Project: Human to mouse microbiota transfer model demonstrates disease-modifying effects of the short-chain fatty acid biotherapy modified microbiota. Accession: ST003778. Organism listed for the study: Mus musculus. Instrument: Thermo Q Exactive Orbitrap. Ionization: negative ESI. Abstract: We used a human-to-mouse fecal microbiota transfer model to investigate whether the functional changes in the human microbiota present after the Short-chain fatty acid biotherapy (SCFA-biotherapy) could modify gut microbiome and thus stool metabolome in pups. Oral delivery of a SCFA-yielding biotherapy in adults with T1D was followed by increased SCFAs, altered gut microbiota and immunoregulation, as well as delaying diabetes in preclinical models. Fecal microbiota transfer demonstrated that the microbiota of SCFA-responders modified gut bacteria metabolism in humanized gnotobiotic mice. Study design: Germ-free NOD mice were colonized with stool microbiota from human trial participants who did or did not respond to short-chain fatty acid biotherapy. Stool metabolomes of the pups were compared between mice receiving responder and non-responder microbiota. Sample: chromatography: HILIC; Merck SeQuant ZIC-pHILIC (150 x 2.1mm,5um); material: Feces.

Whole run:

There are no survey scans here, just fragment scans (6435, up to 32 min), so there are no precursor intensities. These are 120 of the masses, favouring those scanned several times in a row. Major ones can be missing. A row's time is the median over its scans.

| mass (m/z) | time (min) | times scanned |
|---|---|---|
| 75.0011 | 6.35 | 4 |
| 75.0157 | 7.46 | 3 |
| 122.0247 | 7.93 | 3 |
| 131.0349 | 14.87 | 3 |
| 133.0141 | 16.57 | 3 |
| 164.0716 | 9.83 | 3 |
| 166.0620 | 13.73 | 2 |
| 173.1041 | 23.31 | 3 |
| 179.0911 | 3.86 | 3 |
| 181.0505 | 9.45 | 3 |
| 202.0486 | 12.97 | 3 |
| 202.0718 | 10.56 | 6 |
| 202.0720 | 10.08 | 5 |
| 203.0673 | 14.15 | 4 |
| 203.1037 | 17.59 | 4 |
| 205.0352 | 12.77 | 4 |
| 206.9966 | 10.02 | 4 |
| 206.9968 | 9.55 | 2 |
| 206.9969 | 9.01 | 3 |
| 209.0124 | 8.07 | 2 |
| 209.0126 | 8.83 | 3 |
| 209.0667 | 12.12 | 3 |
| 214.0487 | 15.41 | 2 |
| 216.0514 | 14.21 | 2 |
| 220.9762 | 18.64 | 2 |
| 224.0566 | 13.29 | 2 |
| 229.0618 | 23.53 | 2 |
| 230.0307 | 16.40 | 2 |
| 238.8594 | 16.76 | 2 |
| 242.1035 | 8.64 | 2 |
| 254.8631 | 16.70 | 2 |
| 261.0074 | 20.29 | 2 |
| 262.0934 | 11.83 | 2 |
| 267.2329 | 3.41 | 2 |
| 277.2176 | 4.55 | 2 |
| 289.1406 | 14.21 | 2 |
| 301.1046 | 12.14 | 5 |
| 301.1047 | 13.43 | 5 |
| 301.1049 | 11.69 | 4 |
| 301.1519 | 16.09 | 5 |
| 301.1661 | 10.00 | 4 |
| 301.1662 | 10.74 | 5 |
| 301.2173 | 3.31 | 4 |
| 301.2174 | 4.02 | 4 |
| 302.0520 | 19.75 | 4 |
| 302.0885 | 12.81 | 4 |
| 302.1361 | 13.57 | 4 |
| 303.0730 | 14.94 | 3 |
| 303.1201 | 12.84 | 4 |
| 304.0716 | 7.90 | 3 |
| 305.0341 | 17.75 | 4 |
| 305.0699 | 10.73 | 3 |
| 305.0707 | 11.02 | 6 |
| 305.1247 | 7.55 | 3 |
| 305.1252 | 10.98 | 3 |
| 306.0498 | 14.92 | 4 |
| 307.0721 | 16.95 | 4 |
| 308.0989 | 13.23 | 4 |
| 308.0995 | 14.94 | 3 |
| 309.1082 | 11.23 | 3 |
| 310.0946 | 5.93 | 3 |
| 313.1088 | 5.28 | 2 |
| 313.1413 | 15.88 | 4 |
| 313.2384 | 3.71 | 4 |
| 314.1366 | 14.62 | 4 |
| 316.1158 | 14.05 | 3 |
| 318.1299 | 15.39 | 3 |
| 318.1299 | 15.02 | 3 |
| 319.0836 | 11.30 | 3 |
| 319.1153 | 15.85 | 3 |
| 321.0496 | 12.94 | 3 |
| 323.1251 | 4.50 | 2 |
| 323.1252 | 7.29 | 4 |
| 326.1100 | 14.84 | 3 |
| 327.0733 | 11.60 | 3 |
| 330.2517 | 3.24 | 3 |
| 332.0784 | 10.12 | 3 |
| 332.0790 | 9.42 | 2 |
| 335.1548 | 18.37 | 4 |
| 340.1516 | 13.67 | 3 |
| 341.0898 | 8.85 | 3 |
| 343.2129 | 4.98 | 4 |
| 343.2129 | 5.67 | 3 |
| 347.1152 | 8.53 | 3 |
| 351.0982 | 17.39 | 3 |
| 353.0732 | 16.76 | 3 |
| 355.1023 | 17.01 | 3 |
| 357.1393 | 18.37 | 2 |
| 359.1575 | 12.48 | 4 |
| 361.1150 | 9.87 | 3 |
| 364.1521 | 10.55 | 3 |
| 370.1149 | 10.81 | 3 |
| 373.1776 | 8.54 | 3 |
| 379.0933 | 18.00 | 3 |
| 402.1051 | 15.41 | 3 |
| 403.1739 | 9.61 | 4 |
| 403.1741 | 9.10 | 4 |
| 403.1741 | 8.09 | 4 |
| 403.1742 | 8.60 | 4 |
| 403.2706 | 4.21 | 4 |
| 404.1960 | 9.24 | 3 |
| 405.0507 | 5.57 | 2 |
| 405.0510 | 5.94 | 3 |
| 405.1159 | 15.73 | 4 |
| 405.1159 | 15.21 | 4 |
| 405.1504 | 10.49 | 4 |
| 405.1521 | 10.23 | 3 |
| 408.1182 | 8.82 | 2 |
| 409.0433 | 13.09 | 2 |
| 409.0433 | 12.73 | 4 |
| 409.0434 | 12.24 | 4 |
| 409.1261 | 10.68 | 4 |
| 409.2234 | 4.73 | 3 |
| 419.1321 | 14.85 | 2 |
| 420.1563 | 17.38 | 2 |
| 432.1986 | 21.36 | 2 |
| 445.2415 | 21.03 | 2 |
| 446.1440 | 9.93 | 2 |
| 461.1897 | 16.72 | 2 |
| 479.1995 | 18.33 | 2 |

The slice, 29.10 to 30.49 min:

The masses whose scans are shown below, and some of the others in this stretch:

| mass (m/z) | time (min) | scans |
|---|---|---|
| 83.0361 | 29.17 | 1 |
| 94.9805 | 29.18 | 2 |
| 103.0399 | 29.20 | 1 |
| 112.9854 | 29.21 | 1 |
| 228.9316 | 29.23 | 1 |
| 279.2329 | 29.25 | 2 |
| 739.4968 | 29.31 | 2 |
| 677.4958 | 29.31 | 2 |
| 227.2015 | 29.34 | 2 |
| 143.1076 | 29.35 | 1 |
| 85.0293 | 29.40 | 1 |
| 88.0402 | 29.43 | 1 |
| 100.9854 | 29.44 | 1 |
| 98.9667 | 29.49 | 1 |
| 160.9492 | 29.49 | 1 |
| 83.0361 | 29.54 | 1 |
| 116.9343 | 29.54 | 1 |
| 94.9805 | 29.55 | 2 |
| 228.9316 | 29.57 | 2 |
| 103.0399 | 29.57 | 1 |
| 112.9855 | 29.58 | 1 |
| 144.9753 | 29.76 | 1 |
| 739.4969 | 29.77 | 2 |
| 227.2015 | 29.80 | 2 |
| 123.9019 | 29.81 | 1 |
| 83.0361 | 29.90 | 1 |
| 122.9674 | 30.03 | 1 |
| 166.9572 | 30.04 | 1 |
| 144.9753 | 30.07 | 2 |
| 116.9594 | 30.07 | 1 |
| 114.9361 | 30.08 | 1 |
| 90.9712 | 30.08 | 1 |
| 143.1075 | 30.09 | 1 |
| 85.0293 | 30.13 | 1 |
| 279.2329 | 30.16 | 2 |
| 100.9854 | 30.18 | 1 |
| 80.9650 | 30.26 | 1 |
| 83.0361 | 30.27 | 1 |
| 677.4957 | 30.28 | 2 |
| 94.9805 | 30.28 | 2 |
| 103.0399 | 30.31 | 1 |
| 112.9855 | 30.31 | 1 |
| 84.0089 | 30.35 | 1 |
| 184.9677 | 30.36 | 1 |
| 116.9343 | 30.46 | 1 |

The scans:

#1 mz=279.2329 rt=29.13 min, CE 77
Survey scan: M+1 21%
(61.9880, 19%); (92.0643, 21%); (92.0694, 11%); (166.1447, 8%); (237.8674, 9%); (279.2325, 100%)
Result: Tentative composition C18H31O2-.

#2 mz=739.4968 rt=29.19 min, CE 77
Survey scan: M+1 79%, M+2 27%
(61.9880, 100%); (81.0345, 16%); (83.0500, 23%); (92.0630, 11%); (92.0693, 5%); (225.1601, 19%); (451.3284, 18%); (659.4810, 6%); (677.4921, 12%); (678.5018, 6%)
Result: Small ions: 83.0500 C5H7O-, 81.0345 C5H5O-.

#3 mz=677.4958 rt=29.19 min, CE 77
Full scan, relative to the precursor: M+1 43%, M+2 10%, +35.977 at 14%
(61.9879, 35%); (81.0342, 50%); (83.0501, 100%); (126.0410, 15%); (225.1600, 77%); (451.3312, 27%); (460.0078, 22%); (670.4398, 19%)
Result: Tentative composition C36H65N6O6-. Confidence 0.81.
Peaks: 81.0342 C5H5O- | 83.0501 C5H7O- | 225.1600 C12H21N2O2- | 451.3312 C26H45NO5-•

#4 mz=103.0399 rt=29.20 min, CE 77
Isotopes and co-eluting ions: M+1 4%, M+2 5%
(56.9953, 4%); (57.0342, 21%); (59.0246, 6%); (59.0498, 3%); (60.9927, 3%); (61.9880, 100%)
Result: Ion formula C4H7O3-; adduct and structure open. Much of the strong signal is not assigned to this ion.

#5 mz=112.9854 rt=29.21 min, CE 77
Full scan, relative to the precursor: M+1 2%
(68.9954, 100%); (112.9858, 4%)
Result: [M-H]- of C2HF3O2, probably Trifluoroacetic acid, O=C(O)C(F)(F)F. Confidence 0.80.
Chance of each structure for C2HF3O2 [M-H]-: Trifluoroacetic acid, O=C(O)C(F)(F)F, p=80% | none of these, p=20%
Peaks: 68.9954 CF3- (CO2 lost) | 112.9858 C2F3O2- precursor

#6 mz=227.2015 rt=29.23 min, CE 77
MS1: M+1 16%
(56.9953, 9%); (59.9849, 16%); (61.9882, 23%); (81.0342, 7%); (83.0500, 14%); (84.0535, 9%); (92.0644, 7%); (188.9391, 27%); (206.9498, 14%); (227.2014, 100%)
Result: Tentative composition C14H27O2-.

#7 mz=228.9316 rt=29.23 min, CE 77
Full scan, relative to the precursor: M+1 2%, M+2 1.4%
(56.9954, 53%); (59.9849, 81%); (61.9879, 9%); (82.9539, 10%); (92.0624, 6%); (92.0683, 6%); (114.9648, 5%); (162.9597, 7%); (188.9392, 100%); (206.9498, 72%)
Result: Likely inorganic or metal-containing ion. Confidence 0.80.

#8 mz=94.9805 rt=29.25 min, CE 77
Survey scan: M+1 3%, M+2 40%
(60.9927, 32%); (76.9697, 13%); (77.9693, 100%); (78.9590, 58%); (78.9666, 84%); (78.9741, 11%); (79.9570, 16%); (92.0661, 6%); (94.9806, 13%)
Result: Likely inorganic or metal-containing ion. Confidence 0.80.

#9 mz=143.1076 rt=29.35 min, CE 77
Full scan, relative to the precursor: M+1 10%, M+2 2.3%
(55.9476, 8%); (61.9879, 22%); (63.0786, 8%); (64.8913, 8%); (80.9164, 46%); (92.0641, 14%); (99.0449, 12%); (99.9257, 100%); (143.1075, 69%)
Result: Ion formula C8H15O2-; adduct and structure open. Much of the strong signal is not assigned to this ion.

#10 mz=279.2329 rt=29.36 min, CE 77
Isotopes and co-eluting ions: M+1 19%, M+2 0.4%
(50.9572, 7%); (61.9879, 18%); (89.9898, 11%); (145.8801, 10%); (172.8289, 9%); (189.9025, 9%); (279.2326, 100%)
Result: Tentative composition C18H31O2-.

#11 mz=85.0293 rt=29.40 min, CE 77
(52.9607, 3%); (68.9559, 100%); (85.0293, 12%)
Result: Likely formula C4H6O2 ([M-H]-, ion C4H5O2-). The spectrum may be mixed.

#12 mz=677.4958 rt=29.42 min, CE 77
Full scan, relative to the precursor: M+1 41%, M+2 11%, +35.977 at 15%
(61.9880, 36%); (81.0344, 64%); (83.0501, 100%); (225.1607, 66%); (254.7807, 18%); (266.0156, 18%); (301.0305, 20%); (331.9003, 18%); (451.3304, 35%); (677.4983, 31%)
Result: Tentative composition C36H65N6O6-. Confidence 0.81.
Peaks: 81.0344 C5H5O- | 83.0501 C5H7O- | 225.1607 C12H21N2O2- | 451.3304 C26H45NO5-• | 677.4983 C36H65N6O6- precursor

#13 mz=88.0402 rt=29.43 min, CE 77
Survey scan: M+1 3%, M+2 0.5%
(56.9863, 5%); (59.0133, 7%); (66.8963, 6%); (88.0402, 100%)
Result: Likely formula C3H7NO2 ([M-H]-, ion C3H6NO2-).

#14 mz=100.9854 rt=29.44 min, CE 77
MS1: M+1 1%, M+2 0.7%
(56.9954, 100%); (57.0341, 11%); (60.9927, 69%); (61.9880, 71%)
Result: Mass differences fit CO2 to 56.9954.

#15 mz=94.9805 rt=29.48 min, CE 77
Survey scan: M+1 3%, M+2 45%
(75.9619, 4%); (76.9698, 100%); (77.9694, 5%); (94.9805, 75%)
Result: Likely inorganic or metal-containing ion. A better scan would help confirm this. Confidence 0.78.

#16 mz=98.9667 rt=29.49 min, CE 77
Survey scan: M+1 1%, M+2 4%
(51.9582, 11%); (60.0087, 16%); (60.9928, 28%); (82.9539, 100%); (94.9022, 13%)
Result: Likely inorganic or metal-containing ion. Confidence 0.65.

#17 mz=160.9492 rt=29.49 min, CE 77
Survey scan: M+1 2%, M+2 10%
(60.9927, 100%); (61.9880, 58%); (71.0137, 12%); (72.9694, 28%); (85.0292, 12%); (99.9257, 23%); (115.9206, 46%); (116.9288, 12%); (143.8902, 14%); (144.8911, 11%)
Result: No confident match or formula.

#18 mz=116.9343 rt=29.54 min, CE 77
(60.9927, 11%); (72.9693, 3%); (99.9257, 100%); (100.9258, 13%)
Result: Likely inorganic or metal-containing ion. Confidence 0.80. The spectrum may be mixed.

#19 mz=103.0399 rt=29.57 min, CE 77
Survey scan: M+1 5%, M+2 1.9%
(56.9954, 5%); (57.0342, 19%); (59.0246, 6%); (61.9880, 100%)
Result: Ion formula C4H7O3-; adduct and structure open. Much of the strong signal is not assigned to this ion.

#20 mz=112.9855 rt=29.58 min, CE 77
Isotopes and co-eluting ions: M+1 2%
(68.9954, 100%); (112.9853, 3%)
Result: [M-H]- of C2HF3O2; best candidate, uncertain: Trifluoroacetic acid, O=C(O)C(F)(F)F. Confidence 0.56. Class: Carboxylic acids and derivatives.
Chance of each structure for C2HF3O2 [M-H]-: Trifluoroacetic acid, O=C(O)C(F)(F)F, p=56% | 2,2-difluoro-2-hydroxyacetyl fluoride, O=C(F)C(O)(F)F, p=10% | 3,3,4-trifluorodioxetane, FC1OOC1(F)F, p=4% | none of these, p=30%
Peaks: 68.9954 CF3- (CO2 lost) | 112.9853 C2F3O2- precursor

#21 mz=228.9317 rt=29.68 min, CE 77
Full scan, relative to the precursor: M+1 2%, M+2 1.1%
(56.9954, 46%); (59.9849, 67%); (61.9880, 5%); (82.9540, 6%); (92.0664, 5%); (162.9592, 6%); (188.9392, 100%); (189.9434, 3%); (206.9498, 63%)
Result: Likely inorganic or metal-containing ion. Confidence 0.80.

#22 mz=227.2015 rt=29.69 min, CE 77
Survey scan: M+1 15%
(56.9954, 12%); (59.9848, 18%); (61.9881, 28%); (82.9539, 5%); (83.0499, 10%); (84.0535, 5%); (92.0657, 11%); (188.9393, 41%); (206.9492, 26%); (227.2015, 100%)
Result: Tentative composition C14H27O2-. Much of the strong signal is not assigned to this ion.

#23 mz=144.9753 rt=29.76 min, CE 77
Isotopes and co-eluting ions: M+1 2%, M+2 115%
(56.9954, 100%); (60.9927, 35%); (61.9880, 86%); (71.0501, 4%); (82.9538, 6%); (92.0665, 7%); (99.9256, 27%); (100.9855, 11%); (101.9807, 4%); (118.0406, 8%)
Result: Mass differences fit CO2 to 100.9855.

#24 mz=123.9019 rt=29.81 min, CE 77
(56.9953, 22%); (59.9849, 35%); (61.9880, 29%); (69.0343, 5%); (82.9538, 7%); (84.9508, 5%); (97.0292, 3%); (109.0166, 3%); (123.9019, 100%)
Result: Not annotated. The spectrum may be mixed.

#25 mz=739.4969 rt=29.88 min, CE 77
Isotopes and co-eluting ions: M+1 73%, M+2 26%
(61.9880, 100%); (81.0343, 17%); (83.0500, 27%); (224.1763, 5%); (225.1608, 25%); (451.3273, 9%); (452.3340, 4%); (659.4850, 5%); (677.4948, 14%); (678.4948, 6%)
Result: Small ions: 83.0500 C5H7O-, 81.0343 C5H5O-.

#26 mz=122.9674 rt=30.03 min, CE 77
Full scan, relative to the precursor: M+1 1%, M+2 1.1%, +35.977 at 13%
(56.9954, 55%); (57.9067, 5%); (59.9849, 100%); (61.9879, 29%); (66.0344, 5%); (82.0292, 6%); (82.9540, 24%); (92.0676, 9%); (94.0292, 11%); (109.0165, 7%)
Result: No annotation.

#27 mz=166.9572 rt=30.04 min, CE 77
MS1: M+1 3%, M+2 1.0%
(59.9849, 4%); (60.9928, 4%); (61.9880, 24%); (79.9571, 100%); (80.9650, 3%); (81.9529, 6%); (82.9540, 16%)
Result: Likely inorganic or metal-containing ion. Confidence 0.80.

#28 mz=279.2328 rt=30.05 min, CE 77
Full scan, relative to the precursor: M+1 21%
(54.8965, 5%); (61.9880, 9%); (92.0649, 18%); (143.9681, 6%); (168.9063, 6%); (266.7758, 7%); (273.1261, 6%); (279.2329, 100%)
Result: Tentative composition C18H31O2-.

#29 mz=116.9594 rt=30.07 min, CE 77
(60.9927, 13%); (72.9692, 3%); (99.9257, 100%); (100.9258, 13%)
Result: Likely inorganic or metal-containing ion. Confidence 0.80. The spectrum may be mixed.

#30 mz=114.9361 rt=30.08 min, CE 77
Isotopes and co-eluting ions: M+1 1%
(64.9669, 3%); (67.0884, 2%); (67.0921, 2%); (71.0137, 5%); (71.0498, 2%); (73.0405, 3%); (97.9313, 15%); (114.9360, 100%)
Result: Not annotated.

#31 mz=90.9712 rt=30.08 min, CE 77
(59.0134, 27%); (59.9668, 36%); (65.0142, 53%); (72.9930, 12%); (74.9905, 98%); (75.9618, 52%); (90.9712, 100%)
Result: Unknown.

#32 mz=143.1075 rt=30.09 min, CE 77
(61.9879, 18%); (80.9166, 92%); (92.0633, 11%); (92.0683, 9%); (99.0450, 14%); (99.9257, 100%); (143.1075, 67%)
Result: Ion formula C8H15O2-; adduct and structure open. Much of the strong signal is not assigned to this ion. The spectrum may be mixed.

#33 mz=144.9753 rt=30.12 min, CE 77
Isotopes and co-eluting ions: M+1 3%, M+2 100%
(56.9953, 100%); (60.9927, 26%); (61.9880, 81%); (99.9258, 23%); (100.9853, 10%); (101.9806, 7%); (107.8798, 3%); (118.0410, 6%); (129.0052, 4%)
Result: Mass differences fit CO2 to 100.9853.

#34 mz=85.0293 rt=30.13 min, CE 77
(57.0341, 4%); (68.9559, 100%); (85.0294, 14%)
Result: Ion formula C4H5O2-; adduct and structure open. Possibly formed in the source. The spectrum may be mixed.

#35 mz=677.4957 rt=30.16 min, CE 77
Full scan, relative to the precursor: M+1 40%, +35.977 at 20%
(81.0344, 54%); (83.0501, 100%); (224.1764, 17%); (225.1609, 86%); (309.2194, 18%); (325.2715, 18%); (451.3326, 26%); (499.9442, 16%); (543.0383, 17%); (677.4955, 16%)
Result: Tentative composition C36H65N6O6-. Confidence 0.81.
Peaks: 81.0344 C5H5O- | 83.0501 C5H7O- | 224.1764 C12H22N3O- | 225.1609 C12H21N2O2- | 309.2194 C20H27N3-• | 325.2715 C16H33N6O- | 677.4955 C36H65N6O6- precursor

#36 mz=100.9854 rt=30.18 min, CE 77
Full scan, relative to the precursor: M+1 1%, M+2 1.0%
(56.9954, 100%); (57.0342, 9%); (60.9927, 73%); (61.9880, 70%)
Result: Mass differences fit CO2 to 56.9954.

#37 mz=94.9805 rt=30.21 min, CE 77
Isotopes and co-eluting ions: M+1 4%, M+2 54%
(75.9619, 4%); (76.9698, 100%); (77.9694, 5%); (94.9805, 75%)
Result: Likely inorganic or metal-containing ion. A better scan would help confirm this. Confidence 0.78.

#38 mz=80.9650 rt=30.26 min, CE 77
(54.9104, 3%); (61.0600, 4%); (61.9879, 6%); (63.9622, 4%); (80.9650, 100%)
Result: Likely inorganic or metal-containing ion. Confidence 0.65.

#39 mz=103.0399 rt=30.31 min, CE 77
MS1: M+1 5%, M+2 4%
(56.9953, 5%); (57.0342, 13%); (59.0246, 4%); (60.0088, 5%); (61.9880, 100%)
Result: Ion formula C4H7O3-; adduct and structure open. Much of the strong signal is not assigned to this ion.

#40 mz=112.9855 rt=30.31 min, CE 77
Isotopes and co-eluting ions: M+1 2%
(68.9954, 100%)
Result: [M-H]- of C2HF3O2; a weak lead is Trifluoroacetic acid, O=C(O)C(F)(F)F or something close to it. Confidence 0.52. Class: Carboxylic acids and derivatives.
Chance of each structure for C2HF3O2 [M-H]-: Trifluoroacetic acid, O=C(O)C(F)(F)F, p=49% | none of these, p=51%
Peaks: 68.9954 CF3- (CO2 lost)

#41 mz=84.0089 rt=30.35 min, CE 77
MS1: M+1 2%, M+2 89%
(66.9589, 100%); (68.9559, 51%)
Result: Tentative composition C3H2NO2-.

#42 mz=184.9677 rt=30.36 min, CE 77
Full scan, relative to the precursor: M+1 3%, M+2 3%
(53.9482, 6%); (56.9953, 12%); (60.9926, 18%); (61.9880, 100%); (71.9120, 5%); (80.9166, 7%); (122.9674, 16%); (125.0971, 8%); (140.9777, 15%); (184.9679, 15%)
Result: Mass differences fit CO2 to 140.9777.

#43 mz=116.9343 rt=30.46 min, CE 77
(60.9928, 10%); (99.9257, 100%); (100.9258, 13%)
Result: Likely inorganic or metal-containing ion. Confidence 0.80. The spectrum may be mixed.

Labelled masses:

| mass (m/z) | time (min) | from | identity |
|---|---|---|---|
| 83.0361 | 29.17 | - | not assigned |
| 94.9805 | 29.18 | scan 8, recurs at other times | probably an inorganic or metal-containing ion (perhaps background, or a peak's tail) |
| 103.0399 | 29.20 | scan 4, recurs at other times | probably C4H7O3- (the spectrum may be mixed) (perhaps background, or a peak's tail) |
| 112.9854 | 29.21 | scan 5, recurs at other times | likely Trifluoroacetic acid, C2HF3O2 [M-H]-, usually a lab contaminant (perhaps background, or a peak's tail) |
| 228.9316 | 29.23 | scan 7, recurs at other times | probably an inorganic or metal-containing ion (perhaps background, or a peak's tail) |
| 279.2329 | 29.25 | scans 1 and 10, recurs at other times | tentatively C18H31O2- (perhaps background, or a peak's tail) |
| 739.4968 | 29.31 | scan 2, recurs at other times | not assigned (perhaps background, or a peak's tail) |
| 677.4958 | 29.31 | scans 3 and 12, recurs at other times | tentatively C36H65N6O6- (perhaps background, or a peak's tail) |
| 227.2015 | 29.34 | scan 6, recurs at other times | tentatively C14H27O2- (perhaps background, or a peak's tail) |
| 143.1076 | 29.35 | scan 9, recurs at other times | probably C8H15O2- (the spectrum may be mixed) (perhaps background, or a peak's tail) |
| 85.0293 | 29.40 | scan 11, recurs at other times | probably C4H6O2 [M-H]- (the spectrum may be mixed) (perhaps background, or a peak's tail) |
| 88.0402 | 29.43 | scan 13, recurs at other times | probably C3H7NO2 [M-H]- (perhaps background, or a peak's tail) |
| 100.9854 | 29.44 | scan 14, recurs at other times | not assigned (perhaps background, or a peak's tail) |
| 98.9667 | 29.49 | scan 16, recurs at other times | probably an inorganic or metal-containing ion (perhaps background, or a peak's tail) |
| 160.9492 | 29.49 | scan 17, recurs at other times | not assigned (perhaps background, or a peak's tail) |
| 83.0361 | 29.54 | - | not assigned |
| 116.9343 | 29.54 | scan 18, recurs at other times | probably an inorganic or metal-containing ion (perhaps background, or a peak's tail) |
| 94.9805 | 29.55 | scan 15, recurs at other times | probably an inorganic or metal-containing ion (perhaps background, or a peak's tail) |
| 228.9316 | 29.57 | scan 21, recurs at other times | probably an inorganic or metal-containing ion (perhaps background, or a peak's tail) |
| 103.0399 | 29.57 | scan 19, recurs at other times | probably C4H7O3- (the spectrum may be mixed) (perhaps background, or a peak's tail) |
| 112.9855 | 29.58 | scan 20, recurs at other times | tentatively Trifluoroacetic acid, C2HF3O2 [M-H]-, usually a lab contaminant (perhaps background, or a peak's tail) |
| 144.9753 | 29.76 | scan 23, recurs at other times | not assigned (perhaps background, or a peak's tail) |
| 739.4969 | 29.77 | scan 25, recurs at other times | not assigned (perhaps background, or a peak's tail) |
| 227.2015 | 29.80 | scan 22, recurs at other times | tentatively C14H27O2- (the spectrum may be mixed) (perhaps background, or a peak's tail) |
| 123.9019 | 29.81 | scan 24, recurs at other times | not assigned (perhaps background, or a peak's tail) |
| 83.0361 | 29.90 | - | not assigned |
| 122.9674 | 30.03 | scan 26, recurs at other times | not assigned (perhaps background, or a peak's tail) |
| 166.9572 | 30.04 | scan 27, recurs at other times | probably an inorganic or metal-containing ion (perhaps background, or a peak's tail) |
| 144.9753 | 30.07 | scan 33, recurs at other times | not assigned (perhaps background, or a peak's tail) |
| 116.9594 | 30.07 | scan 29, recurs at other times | probably an inorganic or metal-containing ion (perhaps background, or a peak's tail) |
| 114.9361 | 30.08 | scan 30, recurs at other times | not assigned (perhaps background, or a peak's tail) |
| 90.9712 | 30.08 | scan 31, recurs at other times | not assigned (perhaps background, or a peak's tail) |
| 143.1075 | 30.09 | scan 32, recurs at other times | probably C8H15O2- (the spectrum may be mixed) (perhaps background, or a peak's tail) |
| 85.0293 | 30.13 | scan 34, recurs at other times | probably C4H5O2- (the spectrum may be mixed) (perhaps background, or a peak's tail) |
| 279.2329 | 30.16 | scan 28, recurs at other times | tentatively C18H31O2- (perhaps background, or a peak's tail) |
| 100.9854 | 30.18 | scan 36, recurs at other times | not assigned (perhaps background, or a peak's tail) |
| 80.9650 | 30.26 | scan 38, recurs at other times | probably an inorganic or metal-containing ion (perhaps background, or a peak's tail) |
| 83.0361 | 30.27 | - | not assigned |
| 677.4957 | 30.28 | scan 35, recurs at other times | tentatively C36H65N6O6- (perhaps background, or a peak's tail) |
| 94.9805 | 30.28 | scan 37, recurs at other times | probably an inorganic or metal-containing ion (perhaps background, or a peak's tail) |
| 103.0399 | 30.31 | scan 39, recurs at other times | probably C4H7O3- (the spectrum may be mixed) (perhaps background, or a peak's tail) |
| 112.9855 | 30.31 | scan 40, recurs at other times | tentatively Trifluoroacetic acid or an isomer, C2HF3O2 [M-H]-, usually a lab contaminant (perhaps background, or a peak's tail) |
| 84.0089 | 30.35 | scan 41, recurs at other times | tentatively C3H2NO2- (perhaps background, or a peak's tail) |
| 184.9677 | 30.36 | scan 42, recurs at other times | not assigned (perhaps background, or a peak's tail) |
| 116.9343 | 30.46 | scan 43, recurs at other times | probably an inorganic or metal-containing ion (perhaps background, or a peak's tail) |